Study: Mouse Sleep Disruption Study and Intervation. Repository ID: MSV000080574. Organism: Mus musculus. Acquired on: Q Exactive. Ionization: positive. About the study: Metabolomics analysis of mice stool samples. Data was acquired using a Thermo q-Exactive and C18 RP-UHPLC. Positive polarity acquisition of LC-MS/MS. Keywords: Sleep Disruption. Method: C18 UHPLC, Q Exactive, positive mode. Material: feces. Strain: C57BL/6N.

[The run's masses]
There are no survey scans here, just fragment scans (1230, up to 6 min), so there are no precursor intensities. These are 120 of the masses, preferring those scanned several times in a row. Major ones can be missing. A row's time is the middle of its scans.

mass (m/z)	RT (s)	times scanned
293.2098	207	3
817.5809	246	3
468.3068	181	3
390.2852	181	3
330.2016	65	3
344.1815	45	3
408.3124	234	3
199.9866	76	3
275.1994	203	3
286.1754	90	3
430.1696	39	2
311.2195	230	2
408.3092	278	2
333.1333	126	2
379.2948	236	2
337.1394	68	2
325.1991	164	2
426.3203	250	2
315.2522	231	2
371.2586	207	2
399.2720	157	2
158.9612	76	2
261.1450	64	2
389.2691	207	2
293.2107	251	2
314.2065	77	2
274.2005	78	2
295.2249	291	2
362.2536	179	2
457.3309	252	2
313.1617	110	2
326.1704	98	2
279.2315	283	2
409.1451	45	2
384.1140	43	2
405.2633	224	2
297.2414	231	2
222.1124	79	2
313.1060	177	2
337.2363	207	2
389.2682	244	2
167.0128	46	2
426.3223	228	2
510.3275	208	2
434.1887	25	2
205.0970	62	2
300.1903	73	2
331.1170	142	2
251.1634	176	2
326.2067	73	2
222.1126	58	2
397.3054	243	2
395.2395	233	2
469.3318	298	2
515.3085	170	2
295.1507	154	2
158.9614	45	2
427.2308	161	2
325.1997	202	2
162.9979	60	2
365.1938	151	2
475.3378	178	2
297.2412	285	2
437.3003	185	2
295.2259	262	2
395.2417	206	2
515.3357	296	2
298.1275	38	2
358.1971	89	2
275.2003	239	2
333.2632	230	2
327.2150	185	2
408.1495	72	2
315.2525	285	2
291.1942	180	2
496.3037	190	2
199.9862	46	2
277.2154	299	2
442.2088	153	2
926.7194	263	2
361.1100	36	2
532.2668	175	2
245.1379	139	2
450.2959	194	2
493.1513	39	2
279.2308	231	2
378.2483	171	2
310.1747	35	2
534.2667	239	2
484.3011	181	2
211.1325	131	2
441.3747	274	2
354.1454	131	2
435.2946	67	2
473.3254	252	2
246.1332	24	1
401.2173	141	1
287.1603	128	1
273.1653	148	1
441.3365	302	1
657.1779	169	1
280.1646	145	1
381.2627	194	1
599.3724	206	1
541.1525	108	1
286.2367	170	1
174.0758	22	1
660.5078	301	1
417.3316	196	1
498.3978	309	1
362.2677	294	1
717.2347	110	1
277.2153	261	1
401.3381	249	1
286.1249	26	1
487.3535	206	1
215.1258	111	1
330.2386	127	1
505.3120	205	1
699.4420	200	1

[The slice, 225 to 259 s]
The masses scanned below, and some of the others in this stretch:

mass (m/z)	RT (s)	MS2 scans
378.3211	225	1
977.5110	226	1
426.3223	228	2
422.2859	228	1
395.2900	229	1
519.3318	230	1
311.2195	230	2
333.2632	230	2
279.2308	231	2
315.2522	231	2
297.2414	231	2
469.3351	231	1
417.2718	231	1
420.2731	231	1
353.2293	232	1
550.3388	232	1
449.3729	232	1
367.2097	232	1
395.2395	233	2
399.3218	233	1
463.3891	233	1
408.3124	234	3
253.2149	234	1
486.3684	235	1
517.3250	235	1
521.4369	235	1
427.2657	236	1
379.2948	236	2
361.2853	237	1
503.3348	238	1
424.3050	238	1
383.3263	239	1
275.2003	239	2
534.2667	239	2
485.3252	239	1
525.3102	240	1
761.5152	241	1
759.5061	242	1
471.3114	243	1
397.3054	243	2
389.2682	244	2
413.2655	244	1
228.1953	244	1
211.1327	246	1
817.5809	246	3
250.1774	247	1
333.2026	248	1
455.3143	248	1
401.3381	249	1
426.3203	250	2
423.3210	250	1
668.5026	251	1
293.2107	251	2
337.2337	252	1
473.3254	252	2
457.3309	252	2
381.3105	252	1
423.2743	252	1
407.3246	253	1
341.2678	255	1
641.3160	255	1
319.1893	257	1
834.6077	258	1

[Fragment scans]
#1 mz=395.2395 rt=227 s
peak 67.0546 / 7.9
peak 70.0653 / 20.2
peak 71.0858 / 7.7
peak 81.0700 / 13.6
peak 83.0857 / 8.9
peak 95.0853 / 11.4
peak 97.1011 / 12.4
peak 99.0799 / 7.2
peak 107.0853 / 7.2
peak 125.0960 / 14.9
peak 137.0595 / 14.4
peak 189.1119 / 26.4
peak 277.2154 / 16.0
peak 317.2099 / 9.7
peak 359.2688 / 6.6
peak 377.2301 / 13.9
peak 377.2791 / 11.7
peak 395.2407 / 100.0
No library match. No confident formula. Mass differences fit H2O to 377.2301. Low-mass fragments fit 97.1011 C7H13+, 95.0853 C7H11+, 83.0857 C6H11+, 81.0700 C6H9+, 70.0653 C4H8N+. Possible markers: 70.0653 (proline immonium).

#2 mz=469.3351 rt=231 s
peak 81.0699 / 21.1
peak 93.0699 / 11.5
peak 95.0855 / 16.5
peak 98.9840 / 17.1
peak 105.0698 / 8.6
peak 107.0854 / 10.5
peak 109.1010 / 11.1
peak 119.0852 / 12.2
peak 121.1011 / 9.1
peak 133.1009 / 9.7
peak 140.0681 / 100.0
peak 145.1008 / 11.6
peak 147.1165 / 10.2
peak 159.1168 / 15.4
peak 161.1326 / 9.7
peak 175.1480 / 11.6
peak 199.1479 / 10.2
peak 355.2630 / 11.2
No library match. No confident formula. Low-mass fragments fit 159.1168 C12H15+, 145.1008 C11H13+, 119.0852 C9H11+, 95.0855 C7H11+, 81.0699 C6H9+.

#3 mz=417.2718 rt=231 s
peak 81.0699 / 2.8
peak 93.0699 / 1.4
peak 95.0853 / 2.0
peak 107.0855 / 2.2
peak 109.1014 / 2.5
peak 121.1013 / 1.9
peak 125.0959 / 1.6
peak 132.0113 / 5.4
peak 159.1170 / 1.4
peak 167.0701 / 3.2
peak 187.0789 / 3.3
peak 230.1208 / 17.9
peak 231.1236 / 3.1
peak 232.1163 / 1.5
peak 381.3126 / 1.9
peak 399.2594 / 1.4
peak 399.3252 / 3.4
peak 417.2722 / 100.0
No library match. No confident formula. Low-mass fragments fit 109.1014 C8H13+, 107.0855 C8H11+, 95.0853 C7H11+, 93.0699 C7H9+, 81.0699 C6H9+.

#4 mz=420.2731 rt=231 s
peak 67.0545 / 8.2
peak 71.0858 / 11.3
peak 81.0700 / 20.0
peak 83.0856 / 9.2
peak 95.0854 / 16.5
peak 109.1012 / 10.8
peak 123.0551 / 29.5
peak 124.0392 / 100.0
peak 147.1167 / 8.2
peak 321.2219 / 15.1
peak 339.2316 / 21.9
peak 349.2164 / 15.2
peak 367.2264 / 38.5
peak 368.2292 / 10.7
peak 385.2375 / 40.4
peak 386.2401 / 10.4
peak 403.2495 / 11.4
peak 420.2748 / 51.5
Fragments: 385.2375 C24H33O4+, 367.2264 C24H31O3+, 339.2316 C23H31O2+. Ion formula C24H38NO5+; adduct and structure open. Class: Steroids and steroid derivatives.

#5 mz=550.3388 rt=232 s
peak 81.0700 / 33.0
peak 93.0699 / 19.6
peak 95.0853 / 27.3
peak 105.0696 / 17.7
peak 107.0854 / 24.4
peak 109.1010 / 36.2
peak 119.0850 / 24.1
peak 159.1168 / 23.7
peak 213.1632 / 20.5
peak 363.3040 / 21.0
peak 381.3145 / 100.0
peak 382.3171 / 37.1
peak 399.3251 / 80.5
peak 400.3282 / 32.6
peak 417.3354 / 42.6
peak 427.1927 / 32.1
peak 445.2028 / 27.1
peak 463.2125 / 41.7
Ion formula C27H52NO8S+; adduct and structure open. A better scan would help confirm this.

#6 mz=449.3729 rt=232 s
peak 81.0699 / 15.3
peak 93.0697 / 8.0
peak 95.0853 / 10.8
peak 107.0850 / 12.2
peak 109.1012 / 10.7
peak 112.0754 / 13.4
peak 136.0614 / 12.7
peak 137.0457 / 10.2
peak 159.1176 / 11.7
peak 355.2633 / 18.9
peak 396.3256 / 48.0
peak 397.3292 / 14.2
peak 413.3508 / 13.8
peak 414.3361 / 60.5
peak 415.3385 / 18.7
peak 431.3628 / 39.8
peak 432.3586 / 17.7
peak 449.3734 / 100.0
Assigned ions: 431.3628 C27H47N2O2+, 414.3361 C27H44NO2+, 396.3256 C27H42NO+. C27H49N2O3+; most likely C27H48N2O3 as [M+H]+. No structure assigned. Class: Steroids and steroid derivatives.
Chance of each structure for C27H48N2O3 [M+H]+: CC(CCC(=O)NCCCN)C1CCC2C3CCC4CC(O)CCC4(C)C3CC(O)C12C (in silico) 5%; CC(CCC(=O)NCCCN)C1CCC2C3CC(O)C4CC(O)CCC4(C)C3CCC12C (in silico) 5%; other 90%

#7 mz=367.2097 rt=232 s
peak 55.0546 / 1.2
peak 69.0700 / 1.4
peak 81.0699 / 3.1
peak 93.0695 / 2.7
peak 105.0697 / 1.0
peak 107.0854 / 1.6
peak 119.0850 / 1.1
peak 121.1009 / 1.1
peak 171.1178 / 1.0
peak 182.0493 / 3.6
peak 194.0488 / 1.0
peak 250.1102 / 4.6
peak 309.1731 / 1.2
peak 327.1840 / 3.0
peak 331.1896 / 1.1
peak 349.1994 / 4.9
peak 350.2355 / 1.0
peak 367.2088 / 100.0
Best ion formula, uncertain: C18H32NaO6+. Another ion of the same compound would help confirm this.

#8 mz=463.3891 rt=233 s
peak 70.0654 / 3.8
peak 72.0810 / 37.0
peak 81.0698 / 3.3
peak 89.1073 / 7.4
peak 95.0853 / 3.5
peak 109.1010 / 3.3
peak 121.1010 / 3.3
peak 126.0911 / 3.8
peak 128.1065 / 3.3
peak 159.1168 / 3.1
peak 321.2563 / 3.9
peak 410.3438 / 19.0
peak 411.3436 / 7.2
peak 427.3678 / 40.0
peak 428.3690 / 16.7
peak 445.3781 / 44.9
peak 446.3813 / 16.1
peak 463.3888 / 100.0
Peaks explained: 445.3781 C28H49N2O2+, 427.3678 C28H47N2O+, 126.0911 C7H12NO+, 89.1073 C4H13N2+, 72.0810 C4H10N+, 70.0654 C4H8N+. C28H51N2O3+; most likely C28H50N2O3 as [M+H]+. No structure assigned. Class: Steroids and steroid derivatives.

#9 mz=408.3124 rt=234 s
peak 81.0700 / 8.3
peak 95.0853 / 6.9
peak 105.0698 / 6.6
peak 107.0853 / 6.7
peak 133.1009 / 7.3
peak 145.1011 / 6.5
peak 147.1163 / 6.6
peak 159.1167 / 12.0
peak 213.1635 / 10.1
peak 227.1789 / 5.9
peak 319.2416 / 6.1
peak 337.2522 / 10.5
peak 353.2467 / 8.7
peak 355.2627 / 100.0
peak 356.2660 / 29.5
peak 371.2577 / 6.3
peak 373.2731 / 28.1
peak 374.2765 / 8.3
Assigned product ions: 373.2731 C24H37O3+, 355.2627 C24H35O2+, 159.1167 C12H15+. [M+NH4]+ of C24H38O4; a weak lead is 7alpha-hydroxy-3-oxo-5beta-cholan-24-oate, CC(CCC(=O)O)C1CCC2C3C(O)CC4CC(=O)CCC4(C)C3CCC12C or something close to it. Class: Steroids and steroid derivatives.

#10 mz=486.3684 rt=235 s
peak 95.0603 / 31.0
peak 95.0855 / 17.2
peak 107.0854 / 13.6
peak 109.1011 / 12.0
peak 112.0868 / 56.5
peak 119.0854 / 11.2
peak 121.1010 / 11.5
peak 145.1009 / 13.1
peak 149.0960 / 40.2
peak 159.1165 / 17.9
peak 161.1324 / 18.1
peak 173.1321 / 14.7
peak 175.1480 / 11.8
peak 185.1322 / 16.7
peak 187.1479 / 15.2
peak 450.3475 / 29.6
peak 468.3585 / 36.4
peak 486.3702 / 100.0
Peaks explained: 468.3585 C29H46N3O2+, 149.0960 C10H13O+, 112.0868 C5H10N3+, 95.0603 C5H7N2+. C29H48N3O3+; most likely C29H47N3O3 as [M+H]+. No structure assigned. Class: Steroids and steroid derivatives.

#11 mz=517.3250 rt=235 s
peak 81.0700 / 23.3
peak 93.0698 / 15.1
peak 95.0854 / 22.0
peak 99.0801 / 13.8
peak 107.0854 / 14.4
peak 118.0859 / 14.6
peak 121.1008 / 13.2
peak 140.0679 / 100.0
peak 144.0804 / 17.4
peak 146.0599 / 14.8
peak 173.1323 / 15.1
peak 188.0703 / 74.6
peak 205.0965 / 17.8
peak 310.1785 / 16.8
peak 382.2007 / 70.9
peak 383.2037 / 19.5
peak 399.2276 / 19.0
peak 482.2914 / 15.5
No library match. No confident formula. Low-mass fragments fit 173.1323 C13H17+, 144.0804 C10H10N+, 95.0854 C7H11+, 93.0698 C7H9+, 81.0700 C6H9+.

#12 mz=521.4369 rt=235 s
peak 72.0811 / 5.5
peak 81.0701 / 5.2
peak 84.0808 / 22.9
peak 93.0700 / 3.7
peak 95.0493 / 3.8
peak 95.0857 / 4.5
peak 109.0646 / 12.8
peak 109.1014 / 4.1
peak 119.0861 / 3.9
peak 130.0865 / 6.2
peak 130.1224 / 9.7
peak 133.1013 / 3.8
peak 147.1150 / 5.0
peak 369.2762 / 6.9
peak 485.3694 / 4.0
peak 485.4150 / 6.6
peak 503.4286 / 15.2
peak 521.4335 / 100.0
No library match. No confident formula. Mass differences fit H2O to 503.4286, 2 H2O to 485.4150. Low-mass fragments fit 130.0865 C6H12NO2+, 95.0857 C7H11+, 84.0808 C5H10N+, 81.0701 C6H9+, 72.0811 C4H10N+. Possible markers: 84.0808 (lysine or pipecolate immonium).

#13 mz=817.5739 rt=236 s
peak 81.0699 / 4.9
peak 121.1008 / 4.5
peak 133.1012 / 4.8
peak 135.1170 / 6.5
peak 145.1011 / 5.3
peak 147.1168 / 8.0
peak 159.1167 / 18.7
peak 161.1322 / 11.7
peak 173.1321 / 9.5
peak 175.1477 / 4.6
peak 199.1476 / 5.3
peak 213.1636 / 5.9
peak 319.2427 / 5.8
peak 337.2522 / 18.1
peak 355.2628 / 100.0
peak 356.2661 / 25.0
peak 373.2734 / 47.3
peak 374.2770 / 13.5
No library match. No confident formula. Low-mass fragments fit 173.1321 C13H17+, 161.1322 C12H17+, 159.1167 C12H15+, 147.1168 C11H15+, 135.1170 C10H15+.

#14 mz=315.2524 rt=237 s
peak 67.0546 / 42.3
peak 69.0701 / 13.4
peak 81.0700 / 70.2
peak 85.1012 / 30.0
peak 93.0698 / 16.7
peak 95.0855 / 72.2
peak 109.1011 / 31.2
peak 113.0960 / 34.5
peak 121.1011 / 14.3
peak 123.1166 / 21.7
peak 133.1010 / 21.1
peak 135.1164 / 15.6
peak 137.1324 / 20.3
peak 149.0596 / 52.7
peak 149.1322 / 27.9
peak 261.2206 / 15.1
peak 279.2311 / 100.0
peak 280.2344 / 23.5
Fragment formulas: 279.2311 C18H31O2+, 95.0855 C7H11+, 81.0700 C6H9+. C18H35O4+; most likely C18H34O4 as [M+H]+. No structure assigned. Class: Fatty Acyls.

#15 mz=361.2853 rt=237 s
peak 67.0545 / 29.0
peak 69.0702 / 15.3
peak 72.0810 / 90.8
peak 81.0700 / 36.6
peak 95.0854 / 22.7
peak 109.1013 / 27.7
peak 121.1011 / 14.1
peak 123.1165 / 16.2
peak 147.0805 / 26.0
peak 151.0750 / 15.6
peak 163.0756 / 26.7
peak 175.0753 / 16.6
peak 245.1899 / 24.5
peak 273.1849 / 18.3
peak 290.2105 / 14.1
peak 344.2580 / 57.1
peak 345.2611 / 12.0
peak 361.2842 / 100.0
Peaks explained: 344.2580 C22H34NO2+, 72.0810 C4H10N+. C22H37N2O2+; most likely C22H36N2O2 as [M+H]+. No structure assigned.

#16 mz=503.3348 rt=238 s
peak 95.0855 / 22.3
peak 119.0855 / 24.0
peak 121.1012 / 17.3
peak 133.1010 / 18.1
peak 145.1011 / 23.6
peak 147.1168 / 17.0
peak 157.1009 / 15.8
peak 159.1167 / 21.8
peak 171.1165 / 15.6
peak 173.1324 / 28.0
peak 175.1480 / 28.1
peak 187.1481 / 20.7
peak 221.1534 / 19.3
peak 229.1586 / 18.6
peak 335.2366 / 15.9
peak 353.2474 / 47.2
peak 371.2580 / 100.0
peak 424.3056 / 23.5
Assigned product ions: 371.2580 C24H35O3+, 353.2474 C24H33O2+, 175.1480 C13H19+, 173.1324 C13H17+, 145.1011 C11H13+, 119.0855 C9H11+. Ion formula C30H47O6+; adduct and structure open.

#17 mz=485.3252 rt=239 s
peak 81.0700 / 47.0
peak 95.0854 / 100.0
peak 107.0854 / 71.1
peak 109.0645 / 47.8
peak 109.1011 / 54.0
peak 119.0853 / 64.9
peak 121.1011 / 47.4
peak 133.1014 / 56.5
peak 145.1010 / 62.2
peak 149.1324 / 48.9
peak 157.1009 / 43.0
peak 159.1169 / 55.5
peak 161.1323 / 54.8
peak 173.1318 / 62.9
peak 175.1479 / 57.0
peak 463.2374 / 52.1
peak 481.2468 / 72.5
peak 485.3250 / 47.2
Fragments: 175.1479 C13H19+, 173.1318 C13H17+, 145.1010 C11H13+, 119.0853 C9H11+, 107.0854 C8H11+, 95.0854 C7H11+. Ion formula C30H45O5+; adduct and structure open. Class: Prenol lipids.

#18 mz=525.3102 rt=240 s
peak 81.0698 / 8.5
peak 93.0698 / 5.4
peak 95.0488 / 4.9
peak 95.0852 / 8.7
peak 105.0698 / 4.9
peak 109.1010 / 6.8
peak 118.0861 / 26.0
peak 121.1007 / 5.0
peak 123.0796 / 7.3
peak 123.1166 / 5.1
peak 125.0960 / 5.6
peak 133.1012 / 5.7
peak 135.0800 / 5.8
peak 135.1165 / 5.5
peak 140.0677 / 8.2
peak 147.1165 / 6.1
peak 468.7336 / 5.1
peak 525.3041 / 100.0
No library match. Ranked ion formulas (unconfirmed): C34H41N2O3+, score 0.10. Low-mass fragments fit 147.1165 C11H15+, 118.0861 C5H12NO2+, 109.1010 C8H13+, 95.0852 C7H11+, 81.0698 C6H9+.

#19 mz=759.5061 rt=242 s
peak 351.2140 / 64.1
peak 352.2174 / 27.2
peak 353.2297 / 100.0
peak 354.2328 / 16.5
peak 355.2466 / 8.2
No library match. Ranked ion formulas (unconfirmed): C43H72N2O7P+, score 0.08.

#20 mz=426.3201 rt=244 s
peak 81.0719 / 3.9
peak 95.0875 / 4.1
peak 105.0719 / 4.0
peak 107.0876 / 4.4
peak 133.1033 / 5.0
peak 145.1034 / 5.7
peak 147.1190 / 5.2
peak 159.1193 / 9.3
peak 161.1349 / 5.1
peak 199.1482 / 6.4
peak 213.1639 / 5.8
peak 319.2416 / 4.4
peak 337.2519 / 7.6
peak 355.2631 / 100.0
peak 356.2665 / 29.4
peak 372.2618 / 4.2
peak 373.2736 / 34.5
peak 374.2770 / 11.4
[M+NH4]+ of C24H40O5; best candidate, uncertain: Muricholic acid, CC(CCC(=O)O)C1CCC2C3C(O)C(O)C4CC(O)CCC4(C)C3CCC12C. Class: Steroids and steroid derivatives. A better scan would help confirm this.
Chance of each structure for C24H40O5 [M+NH4]+: Muricholic acid, CC(CCC(=O)O)C1CCC2C3C(O)C(O)C4CC(O)CCC4(C)C3CCC12C 68%; CC(CCC(=O)O)C1CCC2C3C(O)CC4CC(O)CCC4(C)C3C(O)CC12C 4%; other 28%

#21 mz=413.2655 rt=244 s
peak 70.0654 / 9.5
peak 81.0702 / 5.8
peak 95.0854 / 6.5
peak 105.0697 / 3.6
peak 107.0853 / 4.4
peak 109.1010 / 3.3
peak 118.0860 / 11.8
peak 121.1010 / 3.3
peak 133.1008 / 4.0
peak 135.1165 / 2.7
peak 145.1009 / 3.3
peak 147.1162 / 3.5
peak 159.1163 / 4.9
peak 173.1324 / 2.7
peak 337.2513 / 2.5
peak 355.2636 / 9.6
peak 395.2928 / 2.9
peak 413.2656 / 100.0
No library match. No confident formula. Low-mass fragments fit 159.1163 C12H15+, 118.0860 C5H12NO2+, 95.0854 C7H11+, 81.0702 C6H9+, 70.0654 C4H8N+. Possible markers: 70.0654 (proline immonium).

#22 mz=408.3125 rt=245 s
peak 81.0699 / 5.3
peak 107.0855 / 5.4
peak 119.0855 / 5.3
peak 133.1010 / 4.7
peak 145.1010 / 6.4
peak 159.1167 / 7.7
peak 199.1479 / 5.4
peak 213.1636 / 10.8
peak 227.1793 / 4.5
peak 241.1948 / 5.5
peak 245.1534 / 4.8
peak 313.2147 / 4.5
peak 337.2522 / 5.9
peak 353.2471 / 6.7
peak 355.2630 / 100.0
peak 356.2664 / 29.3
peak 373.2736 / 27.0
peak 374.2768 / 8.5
Fragment formulas: 373.2736 C24H37O3+, 355.2630 C24H35O2+, 213.1636 C16H21+. [M+NH4]+ of C24H38O4; a weak lead is 7alpha-hydroxy-3-oxo-5beta-cholan-24-oate, CC(CCC(=O)O)C1CCC2C3C(O)CC4CC(=O)CCC4(C)C3CCC12C or something close to it. Class: Steroids and steroid derivatives.

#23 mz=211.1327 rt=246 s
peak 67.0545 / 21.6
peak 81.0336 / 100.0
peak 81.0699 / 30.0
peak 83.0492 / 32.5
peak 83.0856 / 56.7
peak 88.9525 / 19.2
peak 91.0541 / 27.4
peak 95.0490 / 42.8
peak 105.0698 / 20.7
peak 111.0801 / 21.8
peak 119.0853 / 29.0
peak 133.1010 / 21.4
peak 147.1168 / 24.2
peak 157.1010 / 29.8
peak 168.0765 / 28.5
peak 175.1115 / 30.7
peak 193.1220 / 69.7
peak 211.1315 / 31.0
Assigned ions: 193.1220 C12H17O2+, 83.0856 C6H11+, 81.0336 C5H5O+. Ion formula C12H19O3+; adduct and structure open.

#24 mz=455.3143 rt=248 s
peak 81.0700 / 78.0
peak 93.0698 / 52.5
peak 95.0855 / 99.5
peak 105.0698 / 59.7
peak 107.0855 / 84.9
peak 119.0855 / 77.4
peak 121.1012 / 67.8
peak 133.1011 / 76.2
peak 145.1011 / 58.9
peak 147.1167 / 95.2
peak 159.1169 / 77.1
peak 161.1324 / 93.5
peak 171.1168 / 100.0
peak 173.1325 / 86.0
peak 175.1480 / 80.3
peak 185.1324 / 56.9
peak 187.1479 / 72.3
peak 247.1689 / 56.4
Assigned ions: 173.1325 C13H17+, 171.1168 C13H15+, 161.1324 C12H17+, 147.1167 C11H15+, 107.0855 C8H11+, 95.0855 C7H11+. Level 3: related to the [M+H-H2O]+ ion of Asiatic Acid, CC1CCC2(C(=O)O)CCC3(C)C(=CCC4C5(C)CC(O)C(O)C(C)(CO)C5CCC43C)C2C1C, with -CH4 (-16.0313 Da). (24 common, 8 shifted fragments) Ion formula C29H43O4+. The scaffold is a hypothesis.

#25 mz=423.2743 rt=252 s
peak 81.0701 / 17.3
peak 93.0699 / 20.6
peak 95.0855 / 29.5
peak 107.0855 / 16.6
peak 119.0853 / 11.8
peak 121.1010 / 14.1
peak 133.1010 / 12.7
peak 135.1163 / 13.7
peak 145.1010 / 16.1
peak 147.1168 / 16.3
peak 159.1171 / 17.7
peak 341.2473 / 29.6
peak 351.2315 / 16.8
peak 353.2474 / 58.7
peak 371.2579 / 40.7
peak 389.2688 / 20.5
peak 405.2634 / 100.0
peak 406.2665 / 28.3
Assigned product ions: 405.2634 C24H37O5+, 341.2473 C23H33O2+, 95.0855 C7H11+, 93.0699 C7H9+. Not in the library, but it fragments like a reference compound (CC(CCC(=O)O)C1CCC2C3C(=O)C(O)C4CC(O)CCC4(C)C3CCC12C) offset by +15.9949 = +O. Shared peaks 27, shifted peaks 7. Ion C24H39O6+, neutral C24H38O6. The link is tentative.

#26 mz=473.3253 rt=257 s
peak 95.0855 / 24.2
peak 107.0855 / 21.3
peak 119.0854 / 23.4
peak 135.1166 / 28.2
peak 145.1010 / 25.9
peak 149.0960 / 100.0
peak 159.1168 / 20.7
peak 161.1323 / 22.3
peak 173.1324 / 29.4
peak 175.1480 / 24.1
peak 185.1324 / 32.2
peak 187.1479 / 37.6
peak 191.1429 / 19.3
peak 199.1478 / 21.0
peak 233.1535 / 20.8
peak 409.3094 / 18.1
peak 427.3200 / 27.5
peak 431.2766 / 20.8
Assigned product ions: 187.1479 C14H19+, 185.1324 C14H17+, 149.0960 C10H13O+. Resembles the [M+H]+ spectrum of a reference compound (C=C(C)C1CCC2(C(=O)O)CCC3(C)C(CCC4C5(C)CCC(=O)C(C)(C)C5C(O)CC43C)C12, m/z 471.3469); the precursor differs by +O -CH2. 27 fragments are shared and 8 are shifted. That gives C29H44O5 ([M+H]+). The scaffold is a hypothesis.

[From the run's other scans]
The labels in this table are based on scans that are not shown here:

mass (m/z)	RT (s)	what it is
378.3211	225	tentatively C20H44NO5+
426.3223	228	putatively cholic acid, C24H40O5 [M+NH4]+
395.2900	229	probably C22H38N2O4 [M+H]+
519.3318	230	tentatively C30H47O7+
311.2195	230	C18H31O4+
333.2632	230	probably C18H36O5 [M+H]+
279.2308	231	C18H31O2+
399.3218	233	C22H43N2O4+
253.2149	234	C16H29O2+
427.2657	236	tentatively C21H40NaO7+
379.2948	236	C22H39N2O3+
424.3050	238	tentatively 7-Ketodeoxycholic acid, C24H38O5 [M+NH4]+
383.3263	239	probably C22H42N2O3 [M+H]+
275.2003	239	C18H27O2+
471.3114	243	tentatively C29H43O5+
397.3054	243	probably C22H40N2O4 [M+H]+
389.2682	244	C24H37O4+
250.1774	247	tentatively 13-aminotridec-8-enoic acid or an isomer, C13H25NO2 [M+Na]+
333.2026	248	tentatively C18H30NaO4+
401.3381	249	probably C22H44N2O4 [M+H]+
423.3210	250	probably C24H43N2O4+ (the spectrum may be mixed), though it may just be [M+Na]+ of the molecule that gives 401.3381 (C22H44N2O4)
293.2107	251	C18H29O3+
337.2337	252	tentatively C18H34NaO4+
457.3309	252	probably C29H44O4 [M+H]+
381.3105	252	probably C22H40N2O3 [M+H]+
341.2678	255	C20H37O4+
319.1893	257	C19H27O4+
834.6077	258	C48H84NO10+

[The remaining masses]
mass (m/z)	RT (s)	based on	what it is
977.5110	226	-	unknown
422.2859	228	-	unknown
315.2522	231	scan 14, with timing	probably [M+H-H2O]+ of the molecule that gives 333.2632 (C18H36O5)
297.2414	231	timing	probably [M+H-2H2O]+ of the molecule that gives 333.2632 (C18H36O5)
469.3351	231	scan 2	unknown
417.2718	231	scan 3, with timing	probably [M+Na]+ of the molecule that gives 395.2900 (C22H38N2O4)
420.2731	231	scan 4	C24H38NO5+
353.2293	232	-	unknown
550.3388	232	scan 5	probably C27H52NO8S+
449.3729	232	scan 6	probably C27H48N2O3 [M+H]+
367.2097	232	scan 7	tentatively C18H32NaO6+
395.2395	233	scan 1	unknown
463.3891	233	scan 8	probably C28H50N2O3 [M+H]+
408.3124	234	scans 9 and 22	tentatively 7alpha-hydroxy-3-oxo-5beta-cholan-24-oate or an isomer, C24H38O4 [M+NH4]+
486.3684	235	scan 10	probably C29H47N3O3 [M+H]+
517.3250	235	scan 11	unknown
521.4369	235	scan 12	unknown
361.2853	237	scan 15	probably C22H36N2O2 [M+H]+
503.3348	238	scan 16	C30H47O6+
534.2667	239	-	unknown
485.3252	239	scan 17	C30H45O5+
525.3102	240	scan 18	unknown
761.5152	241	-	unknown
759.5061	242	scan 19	unknown
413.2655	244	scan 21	unknown
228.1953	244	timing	probably [M+H]+ of the molecule that gives 250.1774 (tentatively 13-aminotridec-8-enoic acid or an isomer)
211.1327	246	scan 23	C12H19O3+
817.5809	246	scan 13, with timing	probably [2M+H]+ of the molecule that gives 426.3203 (tentatively Muricholic acid)
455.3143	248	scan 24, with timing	probably [M+H-H2O]+ of the molecule that gives 473.3254 (C29H44O5)
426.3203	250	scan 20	tentatively Muricholic acid, C24H40O5 [M+NH4]+
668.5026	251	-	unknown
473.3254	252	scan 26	probably C29H44O5 [M+H]+
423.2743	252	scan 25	C24H39O6+
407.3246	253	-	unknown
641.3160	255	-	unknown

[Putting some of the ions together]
- At 229 s, 2 masses probably come from one molecule, C22H38N2O4: 395.2900 [M+H]+ and 417.2718 [M+Na]+.
- At 230 s, 3 masses probably come from one molecule, C18H36O5: 333.2632 [M+H]+, 315.2522 [M+H-H2O]+ and 297.2414 [M+H-2H2O]+.
- At 247 s, 2 masses probably come from one molecule, tentatively 13-aminotridec-8-enoic acid or an isomer (C13H25NO2): 250.1774 [M+Na]+ and 228.1953 [M+H]+.
- At 250 s, 2 masses probably come from one molecule, tentatively Muricholic acid (C24H40O5): 426.3203 [M+NH4]+ and 817.5809 [2M+H]+.
- At 252 s, 2 masses probably come from one molecule, C29H44O5: 473.3254 [M+H]+ and 455.3143 [M+H-H2O]+.